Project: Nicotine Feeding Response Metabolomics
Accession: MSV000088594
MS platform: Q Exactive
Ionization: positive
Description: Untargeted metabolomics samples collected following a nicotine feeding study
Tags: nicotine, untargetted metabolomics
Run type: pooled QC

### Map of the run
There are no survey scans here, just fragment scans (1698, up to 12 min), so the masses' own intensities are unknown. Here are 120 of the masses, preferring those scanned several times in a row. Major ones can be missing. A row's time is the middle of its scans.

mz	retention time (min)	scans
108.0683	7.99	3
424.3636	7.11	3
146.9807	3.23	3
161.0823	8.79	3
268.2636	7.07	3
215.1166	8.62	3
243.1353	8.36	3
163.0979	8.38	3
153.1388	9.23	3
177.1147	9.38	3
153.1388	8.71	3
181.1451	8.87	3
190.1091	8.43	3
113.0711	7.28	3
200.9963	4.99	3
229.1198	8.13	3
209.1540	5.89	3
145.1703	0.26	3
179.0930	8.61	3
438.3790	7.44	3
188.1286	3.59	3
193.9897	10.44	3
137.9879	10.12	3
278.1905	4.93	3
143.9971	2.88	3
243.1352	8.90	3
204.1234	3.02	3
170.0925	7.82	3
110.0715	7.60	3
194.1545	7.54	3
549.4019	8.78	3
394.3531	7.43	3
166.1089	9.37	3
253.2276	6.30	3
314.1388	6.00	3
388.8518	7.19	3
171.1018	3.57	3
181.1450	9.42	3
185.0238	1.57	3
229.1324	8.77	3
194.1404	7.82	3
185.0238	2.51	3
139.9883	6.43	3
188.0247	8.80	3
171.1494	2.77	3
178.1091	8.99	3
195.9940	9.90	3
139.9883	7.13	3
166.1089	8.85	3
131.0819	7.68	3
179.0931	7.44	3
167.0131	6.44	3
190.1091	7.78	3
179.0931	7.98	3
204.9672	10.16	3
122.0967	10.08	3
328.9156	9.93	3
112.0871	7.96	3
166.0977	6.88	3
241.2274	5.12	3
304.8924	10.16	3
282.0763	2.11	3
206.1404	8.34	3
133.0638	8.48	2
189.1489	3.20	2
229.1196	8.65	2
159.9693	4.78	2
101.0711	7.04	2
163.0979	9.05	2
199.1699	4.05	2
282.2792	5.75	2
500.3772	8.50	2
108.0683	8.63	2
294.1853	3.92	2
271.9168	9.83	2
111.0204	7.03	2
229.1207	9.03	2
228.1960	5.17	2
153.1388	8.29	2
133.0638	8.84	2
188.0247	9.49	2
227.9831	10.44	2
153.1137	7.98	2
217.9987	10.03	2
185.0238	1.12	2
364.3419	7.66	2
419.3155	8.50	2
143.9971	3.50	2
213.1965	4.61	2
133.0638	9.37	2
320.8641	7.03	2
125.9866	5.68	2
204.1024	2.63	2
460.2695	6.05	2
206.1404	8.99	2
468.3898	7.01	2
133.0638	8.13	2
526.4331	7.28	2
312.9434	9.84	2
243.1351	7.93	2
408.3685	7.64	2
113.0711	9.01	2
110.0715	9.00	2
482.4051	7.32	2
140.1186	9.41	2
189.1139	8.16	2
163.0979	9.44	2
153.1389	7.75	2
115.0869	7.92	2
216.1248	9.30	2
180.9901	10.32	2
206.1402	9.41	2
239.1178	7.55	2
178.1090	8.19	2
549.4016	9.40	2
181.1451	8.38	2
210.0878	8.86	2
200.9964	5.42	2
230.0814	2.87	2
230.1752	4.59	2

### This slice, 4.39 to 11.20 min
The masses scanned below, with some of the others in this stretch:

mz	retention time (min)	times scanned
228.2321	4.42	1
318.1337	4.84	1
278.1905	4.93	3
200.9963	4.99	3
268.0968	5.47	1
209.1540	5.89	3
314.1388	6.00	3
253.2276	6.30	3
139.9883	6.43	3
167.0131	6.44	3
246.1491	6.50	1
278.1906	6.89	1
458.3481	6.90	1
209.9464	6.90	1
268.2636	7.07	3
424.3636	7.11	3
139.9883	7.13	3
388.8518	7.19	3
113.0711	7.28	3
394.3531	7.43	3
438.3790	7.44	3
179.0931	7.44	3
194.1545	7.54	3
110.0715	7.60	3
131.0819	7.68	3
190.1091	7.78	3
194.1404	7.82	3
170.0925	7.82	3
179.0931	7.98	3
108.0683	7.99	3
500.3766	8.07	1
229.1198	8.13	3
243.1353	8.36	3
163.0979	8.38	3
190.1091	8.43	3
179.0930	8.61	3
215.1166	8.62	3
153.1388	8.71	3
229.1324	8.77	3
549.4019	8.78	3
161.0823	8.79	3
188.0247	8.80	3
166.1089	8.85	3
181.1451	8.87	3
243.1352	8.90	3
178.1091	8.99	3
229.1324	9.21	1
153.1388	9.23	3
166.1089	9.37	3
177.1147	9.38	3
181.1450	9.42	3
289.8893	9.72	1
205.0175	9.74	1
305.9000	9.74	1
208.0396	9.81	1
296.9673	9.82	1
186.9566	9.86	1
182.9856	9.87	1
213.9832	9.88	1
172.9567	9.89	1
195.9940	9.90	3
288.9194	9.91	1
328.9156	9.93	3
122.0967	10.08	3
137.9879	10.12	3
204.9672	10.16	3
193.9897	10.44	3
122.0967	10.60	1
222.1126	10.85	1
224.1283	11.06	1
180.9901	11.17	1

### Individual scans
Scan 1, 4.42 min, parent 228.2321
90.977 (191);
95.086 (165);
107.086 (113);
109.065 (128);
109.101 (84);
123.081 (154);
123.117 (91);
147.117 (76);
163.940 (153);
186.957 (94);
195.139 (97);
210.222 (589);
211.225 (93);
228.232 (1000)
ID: Ion formula probably C14H30NO+.

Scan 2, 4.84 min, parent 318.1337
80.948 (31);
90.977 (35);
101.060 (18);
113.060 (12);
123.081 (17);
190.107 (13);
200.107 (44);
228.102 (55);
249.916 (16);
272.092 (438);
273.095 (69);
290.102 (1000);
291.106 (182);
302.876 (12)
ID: C17H20NO5+; most likely C17H19NO5 as [M+H]+. No structure assigned. Estimated probability 0.87.
Assigned peaks: m/z 290.102 C15H16NO5+ loss of C2H4; m/z 272.092 C15H14NO4+ loss of C2H6O; m/z 228.102 C14H14NO2+ loss of C3H6O3; m/z 200.107 C13H14NO+ loss of C4H6O4

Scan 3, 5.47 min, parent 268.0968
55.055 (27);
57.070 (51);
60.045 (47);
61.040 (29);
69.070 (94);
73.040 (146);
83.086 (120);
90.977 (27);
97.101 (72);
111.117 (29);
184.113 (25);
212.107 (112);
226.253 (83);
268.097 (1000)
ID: Ion formula probably C16H14NO3+. The call may need more than this one scan.

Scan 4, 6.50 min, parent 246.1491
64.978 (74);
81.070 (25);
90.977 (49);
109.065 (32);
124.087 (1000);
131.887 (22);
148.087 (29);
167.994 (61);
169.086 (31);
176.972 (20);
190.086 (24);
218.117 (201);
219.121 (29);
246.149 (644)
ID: Precursor loses C2H4 to 218.117. Small ions: 124.087 C6H10N3+. Formula: undetermined. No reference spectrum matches.

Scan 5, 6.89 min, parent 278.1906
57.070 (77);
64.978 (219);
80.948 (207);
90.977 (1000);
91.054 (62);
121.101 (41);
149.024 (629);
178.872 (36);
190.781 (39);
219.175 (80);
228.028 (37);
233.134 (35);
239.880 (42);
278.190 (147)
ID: Ion formula probably C20H24N+. The call may need more than this one scan. Some main peaks are unassigned, so the spectrum may be mixed.

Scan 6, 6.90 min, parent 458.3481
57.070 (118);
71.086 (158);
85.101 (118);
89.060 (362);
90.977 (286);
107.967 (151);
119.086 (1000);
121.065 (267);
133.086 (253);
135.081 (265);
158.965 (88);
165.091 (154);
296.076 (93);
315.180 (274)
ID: C25H48NO6+; most likely C25H44O6 as [M+NH4]+. No structure assigned. Estimated probability 0.89.
Assigned peaks: m/z 315.180 C16H27O6+ loss of C9H21N; m/z 165.091 C10H13O2+; m/z 135.081 C9H11O+; m/z 121.065 C8H9O+; m/z 119.086 C9H11+; m/z 85.101 C6H13+; m/z 71.086 C5H11+; m/z 57.070 C4H9+
Structure candidates for C25H44O6 [M+NH4]+, most likely first: CCCCCCC(C)(C)c1ccc(OCCOCCOCCOCCOCCO)cc1, p=0.18; CCCCCCCCCc1ccc(OCCOCCOCCOCCOCCO)cc1, p=0.12; other, p=0.70

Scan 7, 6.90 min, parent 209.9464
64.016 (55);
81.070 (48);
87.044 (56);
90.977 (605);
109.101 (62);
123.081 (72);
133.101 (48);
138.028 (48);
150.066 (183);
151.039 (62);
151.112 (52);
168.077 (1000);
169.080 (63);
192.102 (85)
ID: Formula: undetermined. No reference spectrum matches.

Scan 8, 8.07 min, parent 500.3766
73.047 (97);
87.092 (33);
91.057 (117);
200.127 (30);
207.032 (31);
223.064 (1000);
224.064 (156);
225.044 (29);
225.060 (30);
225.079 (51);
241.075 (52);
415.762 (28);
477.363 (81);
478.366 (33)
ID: Likely siloxane background ion. Estimated probability 0.95.

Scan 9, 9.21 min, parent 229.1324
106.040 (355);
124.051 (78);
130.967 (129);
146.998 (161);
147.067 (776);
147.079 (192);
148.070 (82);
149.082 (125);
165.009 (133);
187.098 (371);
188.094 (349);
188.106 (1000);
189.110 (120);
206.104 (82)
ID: Formula: undetermined. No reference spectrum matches.

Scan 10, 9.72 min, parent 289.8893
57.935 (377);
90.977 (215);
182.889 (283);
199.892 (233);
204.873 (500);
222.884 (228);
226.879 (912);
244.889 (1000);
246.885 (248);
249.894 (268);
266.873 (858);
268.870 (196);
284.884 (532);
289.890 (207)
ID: Likely inorganic or metal-containing ion. Estimated probability 0.80.

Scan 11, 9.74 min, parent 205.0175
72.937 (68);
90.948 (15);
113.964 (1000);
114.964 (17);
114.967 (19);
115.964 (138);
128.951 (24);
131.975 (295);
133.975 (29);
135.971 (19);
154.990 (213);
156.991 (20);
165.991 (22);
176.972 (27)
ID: Likely inorganic or metal-containing ion. Estimated probability 0.80.

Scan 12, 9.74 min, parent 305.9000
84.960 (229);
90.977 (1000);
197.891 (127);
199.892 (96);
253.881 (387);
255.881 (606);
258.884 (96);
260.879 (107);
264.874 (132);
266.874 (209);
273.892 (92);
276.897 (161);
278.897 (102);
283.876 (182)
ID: Likely inorganic or metal-containing ion. Estimated probability 0.80.

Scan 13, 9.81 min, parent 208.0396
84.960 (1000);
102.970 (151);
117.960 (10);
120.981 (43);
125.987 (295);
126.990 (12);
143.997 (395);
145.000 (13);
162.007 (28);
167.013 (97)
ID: Likely calcium adduct ion: CaC7H10N3O2+. Estimated probability 0.80.

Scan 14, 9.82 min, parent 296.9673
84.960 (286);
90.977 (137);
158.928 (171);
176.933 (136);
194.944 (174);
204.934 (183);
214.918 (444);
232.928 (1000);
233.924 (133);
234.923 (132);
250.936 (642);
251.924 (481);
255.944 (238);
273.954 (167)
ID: Likely inorganic or metal-containing ion. Estimated probability 0.80.

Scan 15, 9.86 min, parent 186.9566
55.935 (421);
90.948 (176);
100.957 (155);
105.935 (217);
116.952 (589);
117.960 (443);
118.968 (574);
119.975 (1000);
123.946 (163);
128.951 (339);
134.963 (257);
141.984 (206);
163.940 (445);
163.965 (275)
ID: Likely inorganic or metal-containing ion. Estimated probability 0.80.

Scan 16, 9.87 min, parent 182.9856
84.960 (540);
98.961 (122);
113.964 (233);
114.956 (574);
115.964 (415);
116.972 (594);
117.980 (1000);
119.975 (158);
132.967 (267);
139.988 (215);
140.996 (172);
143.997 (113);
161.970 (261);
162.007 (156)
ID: Likely inorganic or metal-containing ion. Estimated probability 0.80.

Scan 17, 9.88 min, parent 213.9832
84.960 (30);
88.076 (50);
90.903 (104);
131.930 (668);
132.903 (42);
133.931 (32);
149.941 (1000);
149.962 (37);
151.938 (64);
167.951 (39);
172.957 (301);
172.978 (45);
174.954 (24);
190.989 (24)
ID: Likely inorganic or metal-containing ion. Estimated probability 0.80.

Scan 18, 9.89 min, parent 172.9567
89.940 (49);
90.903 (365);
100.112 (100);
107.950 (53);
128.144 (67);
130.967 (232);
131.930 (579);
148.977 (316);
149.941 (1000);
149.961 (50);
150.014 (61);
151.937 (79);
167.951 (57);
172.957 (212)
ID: Likely inorganic or metal-containing ion. Estimated probability 0.80.

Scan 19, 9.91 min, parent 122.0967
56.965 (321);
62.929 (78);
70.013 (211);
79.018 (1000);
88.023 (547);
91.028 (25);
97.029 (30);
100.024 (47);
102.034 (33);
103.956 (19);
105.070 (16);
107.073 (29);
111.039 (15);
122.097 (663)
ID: Ion formula probably C8H12N+. The call may need more than this one scan. Some main peaks are unassigned, so the spectrum may be mixed.

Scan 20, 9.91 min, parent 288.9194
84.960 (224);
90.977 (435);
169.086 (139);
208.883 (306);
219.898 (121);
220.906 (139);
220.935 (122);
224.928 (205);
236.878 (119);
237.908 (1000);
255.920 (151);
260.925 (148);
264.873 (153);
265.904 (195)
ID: Likely inorganic or metal-containing ion. Estimated probability 0.80.

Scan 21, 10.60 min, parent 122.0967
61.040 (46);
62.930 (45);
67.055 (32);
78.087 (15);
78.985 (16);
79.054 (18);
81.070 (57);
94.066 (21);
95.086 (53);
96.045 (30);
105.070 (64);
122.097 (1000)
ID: Ion formula C8H12N+; adduct and structure open. Estimated probability 0.96.
Assigned peaks: m/z 122.097 precursor; m/z 105.070 C8H9+ loss of NH3; m/z 95.086 C7H11+ loss of HCN; m/z 94.066 C6H8N+ loss of C2H4; m/z 81.070 C6H9+ loss of C2H3N; m/z 79.054 C6H7+ loss of C2H5N; m/z 67.055 C5H7+ loss of C3H5N

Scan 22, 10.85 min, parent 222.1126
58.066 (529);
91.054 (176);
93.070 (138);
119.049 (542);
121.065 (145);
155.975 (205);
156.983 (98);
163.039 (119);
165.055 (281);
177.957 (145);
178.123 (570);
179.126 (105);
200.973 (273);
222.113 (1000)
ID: Ion formula C12H16NO3+; adduct and structure open. Estimated probability 1.00.
Assigned peaks: m/z 222.113 precursor; m/z 178.123 C11H16NO+ loss of CO2; m/z 165.055 C9H9O3+ loss of C3H7N; m/z 163.039 C9H7O3+ loss of C3H9N; m/z 121.065 C8H9O+ loss of C4H7NO2; m/z 119.049 C8H7O+ loss of C4H9NO2; m/z 93.070 C7H9+ loss of C5H7NO3; m/z 91.054 C7H7+ loss of C5H9NO3; m/z 58.066 C3H8N+ loss of C9H8O3

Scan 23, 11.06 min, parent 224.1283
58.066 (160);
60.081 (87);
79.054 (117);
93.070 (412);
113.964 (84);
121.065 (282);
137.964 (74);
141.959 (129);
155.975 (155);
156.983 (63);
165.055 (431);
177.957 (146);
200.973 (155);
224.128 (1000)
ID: Ion formula C12H18NO3+; adduct and structure open. Estimated probability 1.00.
Assigned peaks: m/z 224.128 precursor; m/z 165.055 C9H9O3+ loss of C3H9N; m/z 121.065 C8H9O+ loss of C4H9NO2; m/z 93.070 C7H9+ loss of C5H9NO3; m/z 79.054 C6H7+ loss of C6H11NO3; m/z 60.081 C3H10N+ loss of C9H8O3; m/z 58.066 C3H8N+ loss of C9H10O3

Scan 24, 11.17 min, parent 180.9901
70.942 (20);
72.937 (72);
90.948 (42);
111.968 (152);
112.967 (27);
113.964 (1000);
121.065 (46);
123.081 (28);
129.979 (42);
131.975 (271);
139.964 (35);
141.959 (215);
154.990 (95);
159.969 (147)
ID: Likely inorganic or metal-containing ion. Estimated probability 0.80.

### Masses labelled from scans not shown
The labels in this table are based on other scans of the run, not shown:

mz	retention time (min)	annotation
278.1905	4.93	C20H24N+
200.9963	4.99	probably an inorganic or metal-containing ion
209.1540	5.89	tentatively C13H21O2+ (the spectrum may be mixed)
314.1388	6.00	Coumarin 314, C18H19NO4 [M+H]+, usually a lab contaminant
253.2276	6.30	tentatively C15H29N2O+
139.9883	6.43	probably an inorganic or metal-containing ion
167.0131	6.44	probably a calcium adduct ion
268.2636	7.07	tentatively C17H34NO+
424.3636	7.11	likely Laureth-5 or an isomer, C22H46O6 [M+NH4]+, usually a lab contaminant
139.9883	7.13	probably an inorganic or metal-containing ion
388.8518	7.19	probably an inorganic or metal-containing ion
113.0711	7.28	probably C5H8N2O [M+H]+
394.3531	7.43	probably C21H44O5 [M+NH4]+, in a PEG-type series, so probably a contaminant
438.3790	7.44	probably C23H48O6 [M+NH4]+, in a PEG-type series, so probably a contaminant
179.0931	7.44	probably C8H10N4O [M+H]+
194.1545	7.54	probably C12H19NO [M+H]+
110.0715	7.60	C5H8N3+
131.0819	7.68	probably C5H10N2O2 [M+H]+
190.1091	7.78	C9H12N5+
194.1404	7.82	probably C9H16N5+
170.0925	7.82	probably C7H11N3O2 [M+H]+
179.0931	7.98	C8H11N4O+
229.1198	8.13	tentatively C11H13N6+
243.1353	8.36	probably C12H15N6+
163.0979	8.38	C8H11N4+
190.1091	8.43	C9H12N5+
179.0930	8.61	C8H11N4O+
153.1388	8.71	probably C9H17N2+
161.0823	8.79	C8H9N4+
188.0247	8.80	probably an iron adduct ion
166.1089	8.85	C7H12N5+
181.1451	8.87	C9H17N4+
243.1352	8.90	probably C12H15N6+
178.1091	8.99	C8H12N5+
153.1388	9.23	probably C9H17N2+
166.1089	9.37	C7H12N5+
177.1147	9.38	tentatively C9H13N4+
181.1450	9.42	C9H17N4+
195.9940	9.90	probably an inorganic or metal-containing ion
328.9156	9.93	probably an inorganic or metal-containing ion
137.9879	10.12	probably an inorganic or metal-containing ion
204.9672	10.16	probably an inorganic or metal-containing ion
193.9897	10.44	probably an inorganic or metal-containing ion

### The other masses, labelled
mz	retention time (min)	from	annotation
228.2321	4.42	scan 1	tentatively C14H30NO+
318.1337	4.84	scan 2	probably C17H19NO5 [M+H]+
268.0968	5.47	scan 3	tentatively C16H14NO3+
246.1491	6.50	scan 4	not assigned
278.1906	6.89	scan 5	tentatively C20H24N+ (the spectrum may be mixed)
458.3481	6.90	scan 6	probably C25H44O6 [M+NH4]+
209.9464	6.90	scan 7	not assigned
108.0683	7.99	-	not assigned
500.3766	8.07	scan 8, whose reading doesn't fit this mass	not assigned
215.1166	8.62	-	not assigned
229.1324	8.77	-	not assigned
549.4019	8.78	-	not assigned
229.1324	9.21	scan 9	not assigned
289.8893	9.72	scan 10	probably an inorganic or metal-containing ion
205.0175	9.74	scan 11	probably an inorganic or metal-containing ion
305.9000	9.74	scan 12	probably an inorganic or metal-containing ion
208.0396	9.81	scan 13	probably a calcium adduct ion
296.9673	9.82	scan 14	probably an inorganic or metal-containing ion
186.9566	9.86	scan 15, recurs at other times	probably an inorganic or metal-containing ion (perhaps background, or a peak's tail)
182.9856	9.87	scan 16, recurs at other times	probably an inorganic or metal-containing ion (perhaps background, or a peak's tail)
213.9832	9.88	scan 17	probably an inorganic or metal-containing ion
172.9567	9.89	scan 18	probably an inorganic or metal-containing ion
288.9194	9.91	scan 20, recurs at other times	probably an inorganic or metal-containing ion (perhaps background, or a peak's tail)
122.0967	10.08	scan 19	tentatively C8H12N+ (the spectrum may be mixed)
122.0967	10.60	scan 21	C8H12N+
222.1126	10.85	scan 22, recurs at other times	C12H16NO3+ (perhaps background, or a peak's tail)
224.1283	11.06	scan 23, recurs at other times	C12H18NO3+ (perhaps background, or a peak's tail)
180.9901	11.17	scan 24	probably an inorganic or metal-containing ion